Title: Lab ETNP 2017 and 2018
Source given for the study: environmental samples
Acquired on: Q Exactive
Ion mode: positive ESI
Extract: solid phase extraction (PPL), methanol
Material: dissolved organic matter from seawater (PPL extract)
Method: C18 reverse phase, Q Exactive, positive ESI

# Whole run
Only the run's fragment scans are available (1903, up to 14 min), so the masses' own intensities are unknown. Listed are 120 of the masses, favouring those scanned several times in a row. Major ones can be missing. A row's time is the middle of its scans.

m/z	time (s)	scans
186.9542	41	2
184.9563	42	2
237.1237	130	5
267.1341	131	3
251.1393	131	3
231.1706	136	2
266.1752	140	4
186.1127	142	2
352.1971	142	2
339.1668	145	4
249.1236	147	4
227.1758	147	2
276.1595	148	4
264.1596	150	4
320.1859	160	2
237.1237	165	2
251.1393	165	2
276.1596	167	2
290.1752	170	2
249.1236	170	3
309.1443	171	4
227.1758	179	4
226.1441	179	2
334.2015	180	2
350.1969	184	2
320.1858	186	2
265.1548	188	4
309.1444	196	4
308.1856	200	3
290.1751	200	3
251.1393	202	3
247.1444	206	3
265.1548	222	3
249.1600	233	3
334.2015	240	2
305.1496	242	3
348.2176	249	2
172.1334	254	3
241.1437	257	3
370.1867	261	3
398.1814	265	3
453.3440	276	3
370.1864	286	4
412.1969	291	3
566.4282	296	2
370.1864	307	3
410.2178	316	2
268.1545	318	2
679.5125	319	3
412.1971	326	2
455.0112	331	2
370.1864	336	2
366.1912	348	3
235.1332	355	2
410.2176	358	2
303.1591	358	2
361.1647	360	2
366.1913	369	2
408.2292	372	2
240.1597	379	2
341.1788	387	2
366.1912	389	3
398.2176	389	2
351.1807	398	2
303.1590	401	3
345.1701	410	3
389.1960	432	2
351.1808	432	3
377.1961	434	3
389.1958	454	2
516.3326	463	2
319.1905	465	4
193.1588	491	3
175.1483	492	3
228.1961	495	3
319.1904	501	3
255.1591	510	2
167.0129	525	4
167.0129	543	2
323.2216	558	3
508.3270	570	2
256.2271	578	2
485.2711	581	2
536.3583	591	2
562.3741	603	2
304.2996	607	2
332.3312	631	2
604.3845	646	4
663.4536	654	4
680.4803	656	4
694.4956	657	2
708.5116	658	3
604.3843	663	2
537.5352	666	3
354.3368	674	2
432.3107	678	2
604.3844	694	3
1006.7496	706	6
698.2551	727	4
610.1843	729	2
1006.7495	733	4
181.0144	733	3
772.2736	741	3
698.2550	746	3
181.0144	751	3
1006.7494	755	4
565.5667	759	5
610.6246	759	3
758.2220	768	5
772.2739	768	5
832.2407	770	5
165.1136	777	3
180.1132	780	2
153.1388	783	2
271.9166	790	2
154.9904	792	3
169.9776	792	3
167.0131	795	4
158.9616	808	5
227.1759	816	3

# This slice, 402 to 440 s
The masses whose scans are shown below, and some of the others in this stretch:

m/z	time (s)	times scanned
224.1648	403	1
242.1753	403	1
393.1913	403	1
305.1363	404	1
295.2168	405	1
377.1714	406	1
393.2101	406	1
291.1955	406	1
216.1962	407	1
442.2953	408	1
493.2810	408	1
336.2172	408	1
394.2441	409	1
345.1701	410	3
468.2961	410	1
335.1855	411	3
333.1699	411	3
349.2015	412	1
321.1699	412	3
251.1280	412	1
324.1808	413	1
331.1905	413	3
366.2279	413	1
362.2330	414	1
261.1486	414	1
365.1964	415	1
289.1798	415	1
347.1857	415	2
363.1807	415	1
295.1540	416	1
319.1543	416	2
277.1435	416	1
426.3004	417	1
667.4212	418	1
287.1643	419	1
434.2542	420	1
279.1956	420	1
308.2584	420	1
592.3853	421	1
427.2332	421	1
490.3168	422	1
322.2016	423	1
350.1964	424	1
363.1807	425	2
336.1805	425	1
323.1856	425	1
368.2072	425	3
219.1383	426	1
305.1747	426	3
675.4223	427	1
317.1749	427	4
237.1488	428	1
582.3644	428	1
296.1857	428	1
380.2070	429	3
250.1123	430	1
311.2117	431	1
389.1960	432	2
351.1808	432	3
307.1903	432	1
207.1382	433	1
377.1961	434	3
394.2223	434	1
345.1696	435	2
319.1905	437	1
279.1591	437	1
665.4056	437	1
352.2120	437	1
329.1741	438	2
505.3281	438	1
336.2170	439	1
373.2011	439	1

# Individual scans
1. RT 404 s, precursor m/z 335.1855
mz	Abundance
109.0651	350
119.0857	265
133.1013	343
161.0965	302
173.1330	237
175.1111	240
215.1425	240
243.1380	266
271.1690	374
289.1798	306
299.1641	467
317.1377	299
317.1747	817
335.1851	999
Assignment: Ion formula C19H27O5+; adduct and structure open. Estimated probability 1.00.
Fragment ions:
  109.0651: C7H9O+
  119.0857: C9H11+
  133.1013: C10H13+
  161.0965: C11H13O+
  173.1330: C13H17+
  175.1111: C12H15O+
  215.1425: C15H19O+
  243.1380: C16H19O2+ (C3H8O3 lost)
  271.1690: C18H23O2+ (CH2O2 + H2O lost)
  289.1798: C18H25O3+ (CH2O2 lost)
  299.1641: C19H23O3+ (2 H2O lost)
  317.1747: C19H25O4+ (H2O lost)
  335.1851: C19H27O5+ (precursor)

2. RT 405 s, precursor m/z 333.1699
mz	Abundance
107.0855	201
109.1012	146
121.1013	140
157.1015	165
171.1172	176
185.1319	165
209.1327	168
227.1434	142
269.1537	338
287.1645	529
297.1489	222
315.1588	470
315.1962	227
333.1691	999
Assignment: Ion formula C19H25O5+; adduct and structure open. Estimated probability 1.00.
Fragment ions:
  107.0855: C8H11+
  109.1012: C8H13+
  121.1013: C9H13+
  157.1015: C12H13+
  171.1172: C13H15+
  185.1319: C14H17+
  209.1327: C16H17+
  227.1434: C16H19O+
  269.1537: C18H21O2+ (CH2O2 + H2O lost)
  287.1645: C18H23O3+ (CH2O2 lost)
  297.1489: C19H21O3+ (2 H2O lost)
  315.1588: C19H23O4+ (H2O lost)
  333.1691: C19H25O5+ (precursor)

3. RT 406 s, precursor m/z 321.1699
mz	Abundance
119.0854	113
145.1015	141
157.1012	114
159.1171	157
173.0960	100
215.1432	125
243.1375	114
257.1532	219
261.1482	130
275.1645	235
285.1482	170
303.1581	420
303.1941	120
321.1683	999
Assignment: Likely formula C18H24O5 ([M+H]+, ion C18H25O5+). Estimated probability 0.88.
Fragment ions:
  119.0854: C9H11+
  145.1015: C11H13+
  157.1012: C12H13+
  159.1171: C12H15+
  173.0960: C12H13O+
  215.1432: C15H19O+
  243.1375: C16H19O2+ (C2H6O3 lost)
  257.1532: C17H21O2+ (CH2O2 + H2O lost)
  261.1482: C16H21O3+ (C2H4O2 lost)
  275.1645: C17H23O3+ (CH2O2 lost)
  285.1482: C18H21O3+ (2 H2O lost)
  303.1581: C18H23O4+ (H2O lost)
  321.1683: C18H25O5+ (precursor)

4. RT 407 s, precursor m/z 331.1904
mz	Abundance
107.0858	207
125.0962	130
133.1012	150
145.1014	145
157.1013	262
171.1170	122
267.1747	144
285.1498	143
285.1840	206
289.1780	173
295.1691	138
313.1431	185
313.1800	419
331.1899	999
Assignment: Ion formula C20H27O4+; adduct and structure open. Estimated probability 0.99.
Fragment ions:
  107.0858: C8H11+
  125.0962: C8H13O+
  133.1012: C10H13+
  145.1014: C11H13+
  157.1013: C12H13+
  171.1170: C13H15+
  267.1747: C19H23O+ (CH2O2 + H2O lost)
  285.1498: C18H21O3+ (C2H6O lost)
  285.1840: C19H25O2+ (CH2O2 lost)
  295.1691: C20H23O2+ (2 H2O lost)
  313.1800: C20H25O3+ (H2O lost)
  331.1899: C20H27O4+ (precursor)

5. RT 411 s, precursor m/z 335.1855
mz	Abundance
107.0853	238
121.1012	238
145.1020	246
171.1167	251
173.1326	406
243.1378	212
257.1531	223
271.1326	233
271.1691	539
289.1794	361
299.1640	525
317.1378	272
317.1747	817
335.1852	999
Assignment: Ion formula C19H27O5+; adduct and structure open. Estimated probability 1.00.
Fragment ions:
  107.0853: C8H11+
  121.1012: C9H13+
  145.1020: C11H13+
  171.1167: C13H15+
  173.1326: C13H17+
  243.1378: C16H19O2+ (C3H8O3 lost)
  257.1531: C17H21O2+ (C2H6O3 lost)
  271.1326: C17H19O3+
  271.1691: C18H23O2+ (CH2O2 + H2O lost)
  289.1794: C18H25O3+ (CH2O2 lost)
  299.1640: C19H23O3+ (2 H2O lost)
  317.1747: C19H25O4+ (H2O lost)
  335.1852: C19H27O5+ (precursor)

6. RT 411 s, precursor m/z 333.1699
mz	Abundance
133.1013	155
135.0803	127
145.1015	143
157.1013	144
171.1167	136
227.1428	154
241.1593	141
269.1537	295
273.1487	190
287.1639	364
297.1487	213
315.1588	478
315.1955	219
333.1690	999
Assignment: Ion formula C19H25O5+; adduct and structure open. Estimated probability 1.00.
Fragment ions:
  133.1013: C10H13+
  135.0803: C9H11O+
  145.1015: C11H13+
  157.1013: C12H13+
  171.1167: C13H15+
  227.1428: C16H19O+
  241.1593: C17H21O+ (C2H4O4 lost)
  269.1537: C18H21O2+ (CH2O2 + H2O lost)
  273.1487: C17H21O3+ (C2H4O2 lost)
  287.1639: C18H23O3+ (CH2O2 lost)
  297.1487: C19H21O3+ (2 H2O lost)
  315.1588: C19H23O4+ (H2O lost)
  333.1690: C19H25O5+ (precursor)

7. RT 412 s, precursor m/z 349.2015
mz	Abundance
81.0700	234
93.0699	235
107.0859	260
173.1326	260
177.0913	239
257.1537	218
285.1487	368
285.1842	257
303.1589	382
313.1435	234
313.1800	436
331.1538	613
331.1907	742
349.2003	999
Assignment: Ion formula C20H29O5+; adduct and structure open. Estimated probability 1.00.
Fragment ions:
  81.0700: C6H9+
  93.0699: C7H9+
  107.0859: C8H11+
  173.1326: C13H17+
  177.0913: C11H13O2+
  257.1537: C17H21O2+ (C3H8O3 lost)
  285.1487: C18H21O3+
  285.1842: C19H25O2+ (CH2O2 + H2O lost)
  303.1589: C18H23O4+ (C2H6O lost)
  313.1800: C20H25O3+ (2 H2O lost)
  331.1907: C20H27O4+ (H2O lost)
  349.2003: C20H29O5+ (precursor)

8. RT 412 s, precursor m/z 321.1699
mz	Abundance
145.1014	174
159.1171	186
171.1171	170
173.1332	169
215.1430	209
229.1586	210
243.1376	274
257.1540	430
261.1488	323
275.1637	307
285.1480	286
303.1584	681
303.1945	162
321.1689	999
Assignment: Likely formula C18H24O5 ([M+H]+, ion C18H25O5+). Estimated probability 0.89.
Fragment ions:
  145.1014: C11H13+
  159.1171: C12H15+
  171.1171: C13H15+
  173.1332: C13H17+
  215.1430: C15H19O+
  229.1586: C16H21O+ (C2H4O4 lost)
  243.1376: C16H19O2+ (C2H6O3 lost)
  257.1540: C17H21O2+ (CH2O2 + H2O lost)
  261.1488: C16H21O3+ (C2H4O2 lost)
  275.1637: C17H23O3+ (CH2O2 lost)
  285.1480: C18H21O3+ (2 H2O lost)
  303.1584: C18H23O4+ (H2O lost)
  321.1689: C18H25O5+ (precursor)

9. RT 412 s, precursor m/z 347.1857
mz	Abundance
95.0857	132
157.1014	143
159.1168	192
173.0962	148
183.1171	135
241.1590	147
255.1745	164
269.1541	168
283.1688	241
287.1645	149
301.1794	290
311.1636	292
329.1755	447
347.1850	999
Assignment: Ion formula C20H27O5+; adduct and structure open. Estimated probability 1.00.
Fragment ions:
  95.0857: C7H11+
  157.1014: C12H13+
  159.1168: C12H15+
  173.0962: C12H13O+
  183.1171: C14H15+
  241.1590: C17H21O+
  255.1745: C18H23O+ (C2H4O4 lost)
  269.1541: C18H21O2+ (C2H6O3 lost)
  283.1688: C19H23O2+ (CH2O2 + H2O lost)
  287.1645: C18H23O3+ (C2H4O2 lost)
  301.1794: C19H25O3+ (CH2O2 lost)
  311.1636: C20H23O3+ (2 H2O lost)
  329.1755: C20H25O4+ (H2O lost)
  347.1850: C20H27O5+ (precursor)

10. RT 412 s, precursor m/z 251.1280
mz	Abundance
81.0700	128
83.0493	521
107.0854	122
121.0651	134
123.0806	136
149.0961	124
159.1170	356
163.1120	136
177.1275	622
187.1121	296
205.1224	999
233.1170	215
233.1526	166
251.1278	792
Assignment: Likely formula C14H18O4 ([M+H]+, ion C14H19O4+). Estimated probability 0.91.
Fragment ions:
  81.0700: C6H9+
  83.0493: C5H7O+
  107.0854: C8H11+
  121.0651: C8H9O+
  123.0806: C8H11O+
  149.0961: C10H13O+
  159.1170: C12H15+ (C2H4O4 lost)
  163.1120: C11H15O+ (C3H4O3 lost)
  177.1275: C12H17O+ (C2H2O3 lost)
  187.1121: C13H15O+ (CH2O2 + H2O lost)
  205.1224: C13H17O2+ (CH2O2 lost)
  233.1170: C14H17O3+ (H2O lost)
  251.1278: C14H19O4+ (precursor)

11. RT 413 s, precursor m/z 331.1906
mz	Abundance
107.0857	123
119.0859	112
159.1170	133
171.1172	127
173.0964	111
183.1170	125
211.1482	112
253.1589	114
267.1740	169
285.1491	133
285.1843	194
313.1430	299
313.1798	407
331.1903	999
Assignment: Ion formula C20H27O4+; adduct and structure open. Estimated probability 1.00.
Fragment ions:
  107.0857: C8H11+
  119.0859: C9H11+
  159.1170: C12H15+
  171.1172: C13H15+
  173.0964: C12H13O+
  183.1170: C14H15+
  211.1482: C16H19+
  253.1589: C18H21O+ (C2H6O3 lost)
  267.1740: C19H23O+ (CH2O2 + H2O lost)
  285.1491: C18H21O3+ (C2H6O lost)
  285.1843: C19H25O2+ (CH2O2 lost)
  313.1798: C20H25O3+ (H2O lost)
  331.1903: C20H27O4+ (precursor)

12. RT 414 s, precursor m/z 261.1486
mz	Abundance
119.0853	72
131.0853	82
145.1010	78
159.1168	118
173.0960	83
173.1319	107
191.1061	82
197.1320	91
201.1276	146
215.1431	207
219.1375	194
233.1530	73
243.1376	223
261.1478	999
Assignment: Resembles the [M+H]+ spectrum of Terrecyclic Acid (C=C1C(=O)CC2C3CCC(C(=O)O)C12CC3(C)C, m/z 249.1485); the precursor differs by +C. 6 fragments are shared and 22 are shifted. Formula C16H20O3, [M+H]+. The link is tentative.
Fragment ions:
  119.0853: C9H11+
  131.0853: C10H11+
  145.1010: C11H13+
  159.1168: C12H15+
  173.0960: C12H13O+ (C4H8O2 lost)
  173.1319: C13H17+ (C3H4O3 lost)
  197.1320: C15H17+ (CH2O2 + H2O lost)
  201.1276: C14H17O+ (C2H4O2 lost)
  215.1431: C15H19O+ (CH2O2 lost)
  219.1375: C14H19O2+ (C2H2O lost)
  233.1530: C15H21O2+ (CO lost)
  243.1376: C16H19O2+ (H2O lost)
  261.1478: C16H21O3+ (precursor)

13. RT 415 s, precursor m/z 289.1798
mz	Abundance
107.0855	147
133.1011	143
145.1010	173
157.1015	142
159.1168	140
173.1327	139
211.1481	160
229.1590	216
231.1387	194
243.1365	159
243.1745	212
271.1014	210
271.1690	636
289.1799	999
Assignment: Ion formula C18H25O3+; adduct and structure open. Estimated probability 0.99.
Fragment ions:
  107.0855: C8H11+
  133.1011: C10H13+
  145.1010: C11H13+
  157.1015: C12H13+
  159.1168: C12H15+
  173.1327: C13H17+
  211.1481: C16H19+ (C2H6O3 lost)
  229.1590: C16H21O+ (C2H4O2 lost)
  231.1387: C15H19O2+ (C3H6O lost)
  243.1745: C17H23O+ (CH2O2 lost)
  271.1690: C18H23O2+ (H2O lost)
  289.1799: C18H25O3+ (precursor)

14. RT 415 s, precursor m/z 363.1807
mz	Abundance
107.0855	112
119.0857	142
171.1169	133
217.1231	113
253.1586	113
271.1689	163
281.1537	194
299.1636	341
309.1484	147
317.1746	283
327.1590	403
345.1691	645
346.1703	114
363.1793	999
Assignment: Ion formula C20H27O6+; adduct and structure open. Estimated probability 1.00.
Fragment ions:
  107.0855: C8H11+
  119.0857: C9H11+
  171.1169: C13H15+
  217.1231: C14H17O2+
  253.1586: C18H21O+
  271.1689: C18H23O2+ (C2H4O4 lost)
  281.1537: C19H21O2+
  299.1636: C19H23O3+ (CH2O2 + H2O lost)
  309.1484: C20H21O3+ (3 H2O lost)
  317.1746: C19H25O4+ (CH2O2 lost)
  327.1590: C20H23O4+ (2 H2O lost)
  345.1691: C20H25O5+ (H2O lost)
  363.1793: C20H27O6+ (precursor)

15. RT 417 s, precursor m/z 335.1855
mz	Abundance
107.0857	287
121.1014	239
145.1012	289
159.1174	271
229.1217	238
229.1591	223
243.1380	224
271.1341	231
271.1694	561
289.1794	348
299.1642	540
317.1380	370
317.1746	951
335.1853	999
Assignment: Ion formula C19H27O5+; adduct and structure open. Estimated probability 1.00.
Fragment ions:
  107.0857: C8H11+
  121.1014: C9H13+
  145.1012: C11H13+
  159.1174: C12H15+
  229.1217: C15H17O2+
  229.1591: C16H21O+
  243.1380: C16H19O2+ (C3H8O3 lost)
  271.1341: C17H19O3+
  271.1694: C18H23O2+ (CH2O2 + H2O lost)
  289.1794: C18H25O3+ (CH2O2 lost)
  299.1642: C19H23O3+ (2 H2O lost)
  317.1746: C19H25O4+ (H2O lost)
  335.1853: C19H27O5+ (precursor)

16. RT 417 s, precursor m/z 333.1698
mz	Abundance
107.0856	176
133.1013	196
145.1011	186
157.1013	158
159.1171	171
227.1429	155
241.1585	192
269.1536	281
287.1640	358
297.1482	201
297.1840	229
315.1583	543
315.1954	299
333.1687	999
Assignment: Ion formula C19H25O5+; adduct and structure open. Estimated probability 1.00.
Fragment ions:
  107.0856: C8H11+
  133.1013: C10H13+
  145.1011: C11H13+
  157.1013: C12H13+
  159.1171: C12H15+
  227.1429: C16H19O+
  241.1585: C17H21O+ (C2H4O4 lost)
  269.1536: C18H21O2+ (CH2O2 + H2O lost)
  287.1640: C18H23O3+ (CH2O2 lost)
  297.1482: C19H21O3+ (2 H2O lost)
  315.1583: C19H23O4+ (H2O lost)
  333.1687: C19H25O5+ (precursor)

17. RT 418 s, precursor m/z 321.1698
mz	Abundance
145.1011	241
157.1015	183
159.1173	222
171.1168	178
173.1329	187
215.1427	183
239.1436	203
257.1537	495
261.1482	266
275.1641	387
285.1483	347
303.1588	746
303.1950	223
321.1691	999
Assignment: Likely formula C18H24O5 ([M+H]+, ion C18H25O5+). Estimated probability 0.89.
Fragment ions:
  145.1011: C11H13+
  157.1015: C12H13+
  159.1173: C12H15+
  171.1168: C13H15+
  173.1329: C13H17+
  215.1427: C15H19O+
  239.1436: C17H19O+
  257.1537: C17H21O2+ (CH2O2 + H2O lost)
  261.1482: C16H21O3+ (C2H4O2 lost)
  275.1641: C17H23O3+ (CH2O2 lost)
  285.1483: C18H21O3+ (2 H2O lost)
  303.1588: C18H23O4+ (H2O lost)
  321.1691: C18H25O5+ (precursor)

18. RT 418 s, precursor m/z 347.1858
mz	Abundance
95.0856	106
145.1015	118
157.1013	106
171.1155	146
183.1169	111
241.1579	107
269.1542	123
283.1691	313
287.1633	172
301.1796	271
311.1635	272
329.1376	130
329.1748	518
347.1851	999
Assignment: Ion formula C20H27O5+; adduct and structure open. Estimated probability 1.00.
Fragment ions:
  95.0856: C7H11+
  145.1015: C11H13+
  157.1013: C12H13+
  183.1169: C14H15+
  241.1579: C17H21O+
  269.1542: C18H21O2+ (C2H6O3 lost)
  283.1691: C19H23O2+ (CH2O2 + H2O lost)
  287.1633: C18H23O3+ (C2H4O2 lost)
  301.1796: C19H25O3+ (CH2O2 lost)
  311.1635: C20H23O3+ (2 H2O lost)
  329.1748: C20H25O4+ (H2O lost)
  347.1851: C20H27O5+ (precursor)

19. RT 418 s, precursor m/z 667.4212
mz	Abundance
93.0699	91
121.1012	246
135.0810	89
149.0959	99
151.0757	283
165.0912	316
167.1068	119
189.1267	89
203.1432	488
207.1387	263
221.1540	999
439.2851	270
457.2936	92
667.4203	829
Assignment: Best ion formula, uncertain: C40H59O8+. Estimated probability 0.79.
Fragment ions:
  93.0699: C7H9+
  121.1012: C9H13+
  135.0810: C9H11O+
  149.0959: C10H13O+
  151.0757: C9H11O2+
  165.0912: C10H13O2+
  167.1068: C10H15O2+
  189.1267: C13H17O+
  203.1432: C14H19O+
  207.1387: C13H19O2+
  221.1540: C14H21O2+
  439.2851: C28H39O4+
  457.2936: C28H41O5+
  667.4203: C40H59O8+ (precursor)

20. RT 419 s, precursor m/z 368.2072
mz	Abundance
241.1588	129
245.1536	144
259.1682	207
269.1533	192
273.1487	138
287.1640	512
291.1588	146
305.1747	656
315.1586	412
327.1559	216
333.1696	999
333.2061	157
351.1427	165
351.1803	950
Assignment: Likely formula C19H26O6 ([M+NH4]+, ion C19H30NO6+). Estimated probability 0.96.
Fragment ions:
  241.1588: C17H21O+
  245.1536: C16H21O2+
  259.1682: C17H23O2+
  269.1533: C18H21O2+
  273.1487: C17H21O3+
  287.1640: C18H23O3+
  291.1588: C17H23O4+ (C2H7NO2 lost)
  305.1747: C18H25O4+ (CH5NO2 lost)
  315.1586: C19H23O4+ (2 H2O + NH3 lost)
  333.1696: C19H25O5+ (H2O + NH3 lost)
  351.1803: C19H27O6+ (NH3 lost)

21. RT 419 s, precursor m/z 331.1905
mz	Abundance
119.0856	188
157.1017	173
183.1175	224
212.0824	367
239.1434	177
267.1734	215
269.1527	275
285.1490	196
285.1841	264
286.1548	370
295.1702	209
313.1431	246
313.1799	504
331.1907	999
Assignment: Ion formula C20H27O4+; adduct and structure open. Estimated probability 1.00.
Fragment ions:
  119.0856: C9H11+
  157.1017: C12H13+
  183.1175: C14H15+
  212.0824: C14H12O2+•
  239.1434: C17H19O+ (C3H8O3 lost)
  267.1734: C19H23O+ (CH2O2 + H2O lost)
  269.1527: C18H21O2+ (C2H6O2 lost)
  285.1490: C18H21O3+ (C2H6O lost)
  285.1841: C19H25O2+ (CH2O2 lost)
  295.1702: C20H23O2+ (2 H2O lost)
  313.1799: C20H25O3+ (H2O lost)
  331.1907: C20H27O4+ (precursor)

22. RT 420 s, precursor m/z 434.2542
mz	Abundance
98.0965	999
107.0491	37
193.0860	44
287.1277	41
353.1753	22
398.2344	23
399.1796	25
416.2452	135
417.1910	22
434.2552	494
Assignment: Likely formula C24H35NO6 ([M+H]+, ion C24H36NO6+). Estimated probability 0.92.
Chance of each structure for C24H35NO6 [M+H]+:
  CC1=CC2OC(=O)C(CN3CCCCC3)C2C(OC(=O)C(C)C)CC(C)(O)C=CC1=O: 11%
  not listed: 89%
Fragment ions:
  98.0965: C6H12N+
  193.0860: C11H13O3+
  287.1277: C17H19O4+
  416.2452: C24H34NO5+ (H2O lost)
  434.2552: C24H36NO6+ (precursor)

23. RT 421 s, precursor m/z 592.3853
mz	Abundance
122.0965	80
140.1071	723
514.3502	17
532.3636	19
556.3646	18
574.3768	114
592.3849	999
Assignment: Ion formula C33H54NO8+; adduct and structure open. Estimated probability 0.91.
Fragment ions:
  122.0965: C8H12N+
  140.1071: C8H14NO+
  592.3849: C33H54NO8+ (precursor)

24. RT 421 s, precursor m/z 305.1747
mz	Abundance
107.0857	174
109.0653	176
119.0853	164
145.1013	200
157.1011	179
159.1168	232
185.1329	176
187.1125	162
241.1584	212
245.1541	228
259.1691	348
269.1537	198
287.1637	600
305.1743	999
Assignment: Ion formula C18H25O4+; adduct and structure open. Estimated probability 1.00.
Fragment ions:
  107.0857: C8H11+
  109.0653: C7H9O+
  119.0853: C9H11+
  145.1013: C11H13+
  157.1011: C12H13+
  159.1168: C12H15+
  185.1329: C14H17+
  187.1125: C13H15O+
  241.1584: C17H21O+ (CH2O2 + H2O lost)
  245.1541: C16H21O2+ (C2H4O2 lost)
  259.1691: C17H23O2+ (CH2O2 lost)
  269.1537: C18H21O2+ (2 H2O lost)
  287.1637: C18H23O3+ (H2O lost)
  305.1743: C18H25O4+ (precursor)

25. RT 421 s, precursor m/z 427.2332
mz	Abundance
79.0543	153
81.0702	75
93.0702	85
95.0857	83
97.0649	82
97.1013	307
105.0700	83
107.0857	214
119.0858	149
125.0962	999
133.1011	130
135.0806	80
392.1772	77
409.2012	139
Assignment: Likely formula C22H34O8 ([M+H]+, ion C22H35O8+). Estimated probability 0.95.
Fragment ions:
  79.0543: C6H7+
  81.0702: C6H9+
  93.0702: C7H9+
  95.0857: C7H11+
  97.0649: C6H9O+
  97.1013: C7H13+
  105.0700: C8H9+
  107.0857: C8H11+
  119.0858: C9H11+
  125.0962: C8H13O+
  133.1011: C10H13+
  135.0806: C9H11O+

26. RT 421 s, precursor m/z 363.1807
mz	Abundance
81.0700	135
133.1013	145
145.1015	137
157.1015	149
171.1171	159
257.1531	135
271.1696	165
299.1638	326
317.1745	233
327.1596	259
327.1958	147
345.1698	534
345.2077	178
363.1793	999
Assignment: Level 4: C20H27O6+.
Fragment ions:
  81.0700: C6H9+
  133.1013: C10H13+
  145.1015: C11H13+
  157.1015: C12H13+
  171.1171: C13H15+
  257.1531: C17H21O2+
  271.1696: C18H23O2+ (C2H4O4 lost)
  299.1638: C19H23O3+ (CH2O2 + H2O lost)
  317.1745: C19H25O4+ (CH2O2 lost)
  327.1596: C20H23O4+ (2 H2O lost)
  345.1698: C20H25O5+ (H2O lost)
  363.1793: C20H27O6+ (precursor)

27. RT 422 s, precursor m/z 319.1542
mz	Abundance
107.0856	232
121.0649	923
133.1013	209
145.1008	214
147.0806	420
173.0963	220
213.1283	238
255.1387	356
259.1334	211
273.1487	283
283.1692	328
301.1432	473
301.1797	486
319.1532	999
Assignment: Ion formula C18H23O5+; adduct and structure open. Estimated probability 1.00.
Fragment ions:
  107.0856: C8H11+
  121.0649: C8H9O+
  133.1013: C10H13+
  145.1008: C11H13+
  147.0806: C10H11O+
  173.0963: C12H13O+
  213.1283: C15H17O+
  255.1387: C17H19O2+ (CH2O2 + H2O lost)
  259.1334: C16H19O3+ (C2H4O2 lost)
  273.1487: C17H21O3+ (CH2O2 lost)
  301.1432: C18H21O4+ (H2O lost)
  319.1532: C18H23O5+ (precursor)

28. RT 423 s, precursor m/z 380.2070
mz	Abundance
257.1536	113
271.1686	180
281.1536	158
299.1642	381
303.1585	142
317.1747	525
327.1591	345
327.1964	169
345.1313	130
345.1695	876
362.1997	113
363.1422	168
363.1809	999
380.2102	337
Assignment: Likely formula C20H26O6 ([M+NH4]+, ion C20H30NO6+). Estimated probability 0.97.
Fragment ions:
  257.1536: C17H21O2+
  271.1686: C18H23O2+
  281.1536: C19H21O2+
  299.1642: C19H23O3+
  303.1585: C18H23O4+ (C2H7NO2 lost)
  317.1747: C19H25O4+ (CH5NO2 lost)
  327.1591: C20H23O4+ (2 H2O + NH3 lost)
  345.1695: C20H25O5+ (H2O + NH3 lost)
  363.1809: C20H27O6+ (NH3 lost)
  380.2102: C20H30NO6+ (precursor)

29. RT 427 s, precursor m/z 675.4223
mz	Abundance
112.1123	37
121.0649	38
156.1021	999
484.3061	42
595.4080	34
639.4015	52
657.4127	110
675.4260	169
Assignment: Neutral losses: H2O to 657.4127. Formula candidates: C37H59N2O9+ 0.60. The first would be C37H58N2O9 as [M+H]+. If C37H59N2O9+: fragment formulas: 657.4127 C37H57N2O8+, 639.4015 C37H55N2O7+, 484.3061 C29H42NO5+, 156.1021 C8H14NO2+.

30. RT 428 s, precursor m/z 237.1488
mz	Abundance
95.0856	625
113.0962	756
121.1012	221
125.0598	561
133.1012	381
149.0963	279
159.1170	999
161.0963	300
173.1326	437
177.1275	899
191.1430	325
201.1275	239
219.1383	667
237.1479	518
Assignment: Level 3: related to the [M+H]+ ion of parthenolide, C=C1C(=O)OC2C1CCC(C)=CCCC1(C)OC21, with -C (-12.0000 Da). 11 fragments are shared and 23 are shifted. Ion C14H21O3+, neutral C14H20O3. The formula is firmer than the structure.
Fragment ions:
  95.0856: C7H11+
  121.1012: C9H13+
  125.0598: C7H9O2+
  133.1012: C10H13+
  149.0963: C10H13O+ (C4H8O2 lost)
  159.1170: C12H15+ (C2H6O3 lost)
  161.0963: C11H13O+ (C3H8O2 lost)
  173.1326: C13H17+ (CH2O2 + H2O lost)
  177.1275: C12H17O+ (C2H4O2 lost)
  191.1430: C13H19O+ (CH2O2 lost)
  201.1275: C14H17O+ (2 H2O lost)
  219.1383: C14H19O2+ (H2O lost)
  237.1479: C14H21O3+ (precursor)

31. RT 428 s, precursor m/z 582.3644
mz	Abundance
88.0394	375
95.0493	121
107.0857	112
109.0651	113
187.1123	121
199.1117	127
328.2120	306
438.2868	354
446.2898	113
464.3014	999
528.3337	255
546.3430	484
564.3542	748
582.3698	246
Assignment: Ion formula C31H52NO9+; adduct and structure open. Estimated probability 0.97.
Fragment ions:
  88.0394: C3H6NO2+
  95.0493: C6H7O+
  107.0857: C8H11+
  109.0651: C7H9O+
  187.1123: C13H15O+
  199.1117: C14H15O+
  328.2120: C17H30NO5+
  438.2868: C24H40NO6+
  446.2898: C26H40NO5+
  464.3014: C26H42NO6+
  528.3337: C31H46NO6+ (3 H2O lost)
  546.3430: C31H48NO7+ (2 H2O lost)
  564.3542: C31H50NO8+ (H2O lost)
  582.3698: C31H52NO9+ (precursor)

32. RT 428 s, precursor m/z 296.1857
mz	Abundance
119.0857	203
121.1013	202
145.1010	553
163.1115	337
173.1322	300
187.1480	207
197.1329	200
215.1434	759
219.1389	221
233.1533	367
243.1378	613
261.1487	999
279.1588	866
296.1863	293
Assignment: Likely formula C16H22O4 ([M+NH4]+, ion C16H26NO4+). Estimated probability 0.99.
Fragment ions:
  119.0857: C9H11+
  121.1013: C9H13+
  145.1010: C11H13+
  163.1115: C11H15O+
  173.1322: C13H17+
  187.1480: C14H19+
  197.1329: C15H17+
  215.1434: C15H19O+
  219.1389: C14H19O2+ (C2H7NO2 lost)
  233.1533: C15H21O2+ (CH5NO2 lost)
  243.1378: C16H19O2+ (2 H2O + NH3 lost)
  261.1487: C16H21O3+ (H2O + NH3 lost)
  279.1588: C16H23O4+ (NH3 lost)
  296.1863: C16H26NO4+ (precursor)

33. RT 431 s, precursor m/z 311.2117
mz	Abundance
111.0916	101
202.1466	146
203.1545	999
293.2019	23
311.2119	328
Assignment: Best ion formula, uncertain: C20H27N2O+. Estimated probability 0.79.
Fragment ions:
  111.0916: C6H11N2+
  202.1466: C13H18N2+•
  203.1545: C13H19N2+
  311.2119: C20H27N2O+ (precursor)

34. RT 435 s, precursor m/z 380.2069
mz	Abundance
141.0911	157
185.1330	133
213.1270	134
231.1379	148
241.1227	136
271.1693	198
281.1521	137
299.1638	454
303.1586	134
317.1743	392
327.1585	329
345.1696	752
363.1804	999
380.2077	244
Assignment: Likely formula C20H26O6 ([M+NH4]+, ion C20H30NO6+). Estimated probability 0.96.
Fragment ions:
  141.0911: C8H13O2+
  185.1330: C14H17+
  213.1270: C15H17O+
  231.1379: C15H19O2+
  271.1693: C18H23O2+
  299.1638: C19H23O3+
  303.1586: C18H23O4+ (C2H7NO2 lost)
  317.1743: C19H25O4+ (CH5NO2 lost)
  327.1585: C20H23O4+ (2 H2O + NH3 lost)
  345.1696: C20H25O5+ (H2O + NH3 lost)
  363.1804: C20H27O6+ (NH3 lost)
  380.2077: C20H30NO6+ (precursor)

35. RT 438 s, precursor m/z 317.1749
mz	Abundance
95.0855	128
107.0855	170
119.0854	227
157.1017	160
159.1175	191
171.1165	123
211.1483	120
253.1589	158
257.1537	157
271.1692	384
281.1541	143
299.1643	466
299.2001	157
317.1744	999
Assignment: Ion formula C19H25O4+; adduct and structure open. Estimated probability 0.99.
Fragment ions:
  95.0855: C7H11+
  107.0855: C8H11+
  119.0854: C9H11+
  157.1017: C12H13+
  159.1175: C12H15+
  171.1165: C13H15+
  211.1483: C16H19+
  253.1589: C18H21O+ (CH2O2 + H2O lost)
  257.1537: C17H21O2+ (C2H4O2 lost)
  271.1692: C18H23O2+ (CH2O2 lost)
  281.1541: C19H21O2+ (2 H2O lost)
  299.1643: C19H23O3+ (H2O lost)
  317.1744: C19H25O4+ (precursor)

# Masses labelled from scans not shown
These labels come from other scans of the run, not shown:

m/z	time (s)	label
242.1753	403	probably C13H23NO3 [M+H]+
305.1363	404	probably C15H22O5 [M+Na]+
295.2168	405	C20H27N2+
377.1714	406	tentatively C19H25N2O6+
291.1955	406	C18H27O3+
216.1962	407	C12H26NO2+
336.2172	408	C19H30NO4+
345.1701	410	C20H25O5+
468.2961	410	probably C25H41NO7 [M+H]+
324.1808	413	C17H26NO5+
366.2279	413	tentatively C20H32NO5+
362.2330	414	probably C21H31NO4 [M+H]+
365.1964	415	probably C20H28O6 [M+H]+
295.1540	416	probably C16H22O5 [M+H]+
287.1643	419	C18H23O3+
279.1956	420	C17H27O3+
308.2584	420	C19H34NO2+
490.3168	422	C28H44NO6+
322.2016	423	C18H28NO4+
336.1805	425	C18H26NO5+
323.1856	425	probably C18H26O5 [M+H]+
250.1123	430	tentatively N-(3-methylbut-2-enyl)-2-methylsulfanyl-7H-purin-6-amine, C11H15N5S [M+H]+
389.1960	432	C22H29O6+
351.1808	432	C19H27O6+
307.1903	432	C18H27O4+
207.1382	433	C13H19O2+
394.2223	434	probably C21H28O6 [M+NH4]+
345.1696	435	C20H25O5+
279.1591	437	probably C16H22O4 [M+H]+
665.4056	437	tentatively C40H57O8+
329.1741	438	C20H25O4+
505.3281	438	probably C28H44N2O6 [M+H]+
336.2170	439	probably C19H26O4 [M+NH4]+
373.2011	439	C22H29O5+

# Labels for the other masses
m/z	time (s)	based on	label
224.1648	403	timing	probably [M+H-H2O]+ of the molecule that gives 242.1753 (C13H23NO3)
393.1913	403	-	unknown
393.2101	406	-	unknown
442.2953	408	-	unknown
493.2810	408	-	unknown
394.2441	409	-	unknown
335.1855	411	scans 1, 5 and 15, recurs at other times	C19H27O5+ (perhaps background, or a peak's tail)
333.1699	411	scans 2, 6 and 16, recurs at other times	C19H25O5+ (perhaps background, or a peak's tail)
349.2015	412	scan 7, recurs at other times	C20H29O5+ (perhaps background, or a peak's tail)
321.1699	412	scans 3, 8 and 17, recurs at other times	probably C18H24O5 [M+H]+ (perhaps background, or a peak's tail)
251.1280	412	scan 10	probably C14H18O4 [M+H]+
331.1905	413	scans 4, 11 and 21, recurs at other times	C20H27O4+ (perhaps background, or a peak's tail)
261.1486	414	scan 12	probably C16H20O3 [M+H]+
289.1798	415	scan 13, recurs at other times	C18H25O3+ (perhaps background, or a peak's tail)
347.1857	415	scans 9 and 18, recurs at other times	C20H27O5+ (perhaps background, or a peak's tail)
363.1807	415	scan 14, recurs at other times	C20H27O6+ (perhaps background, or a peak's tail)
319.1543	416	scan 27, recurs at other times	C18H23O5+ (perhaps background, or a peak's tail)
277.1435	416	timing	probably [M+H-H2O]+ of the molecule that gives 295.1540 (C16H22O5)
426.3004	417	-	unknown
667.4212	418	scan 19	tentatively C40H59O8+
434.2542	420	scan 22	probably C24H35NO6 [M+H]+
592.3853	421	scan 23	C33H54NO8+
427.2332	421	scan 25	probably C22H34O8 [M+H]+
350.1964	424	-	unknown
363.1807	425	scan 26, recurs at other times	C20H27O6+ (perhaps background, or a peak's tail)
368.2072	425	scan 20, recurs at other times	probably C19H26O6 [M+NH4]+ (perhaps background, or a peak's tail)
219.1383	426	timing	probably [M+H-H2O]+ of the molecule that gives 237.1488 (C14H20O3)
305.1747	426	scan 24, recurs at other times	C18H25O4+ (perhaps background, or a peak's tail)
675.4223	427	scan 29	unknown
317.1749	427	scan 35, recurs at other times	C19H25O4+ (perhaps background, or a peak's tail)
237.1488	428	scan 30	probably C14H20O3 [M+H]+
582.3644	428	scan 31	C31H52NO9+
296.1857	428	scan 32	probably C16H22O4 [M+NH4]+
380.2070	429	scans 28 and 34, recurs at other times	probably C20H26O6 [M+NH4]+ (perhaps background, or a peak's tail)
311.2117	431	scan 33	tentatively C20H27N2O+
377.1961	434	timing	probably [M+H]+ of the molecule that gives 394.2223 (C21H28O6)
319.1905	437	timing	probably [M+H]+ of the molecule that gives 336.2170 (C19H26O4)
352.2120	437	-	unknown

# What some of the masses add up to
- At 403 s, 2 masses probably come from one molecule, C13H23NO3: 242.1753 [M+H]+ and 224.1648 [M+H-H2O]+.
- At 416 s, 2 masses probably come from one molecule, C16H22O5: 295.1540 [M+H]+ and 277.1435 [M+H-H2O]+.
- At 428 s, 2 masses probably come from one molecule, C14H20O3: 237.1488 [M+H]+ and 219.1383 [M+H-H2O]+.
- At 434 s, 2 masses probably come from one molecule, C21H28O6: 394.2223 [M+NH4]+ and 377.1961 [M+H]+.
- At 439 s, 2 masses probably come from one molecule, C19H26O4: 336.2170 [M+NH4]+ and 319.1905 [M+H]+.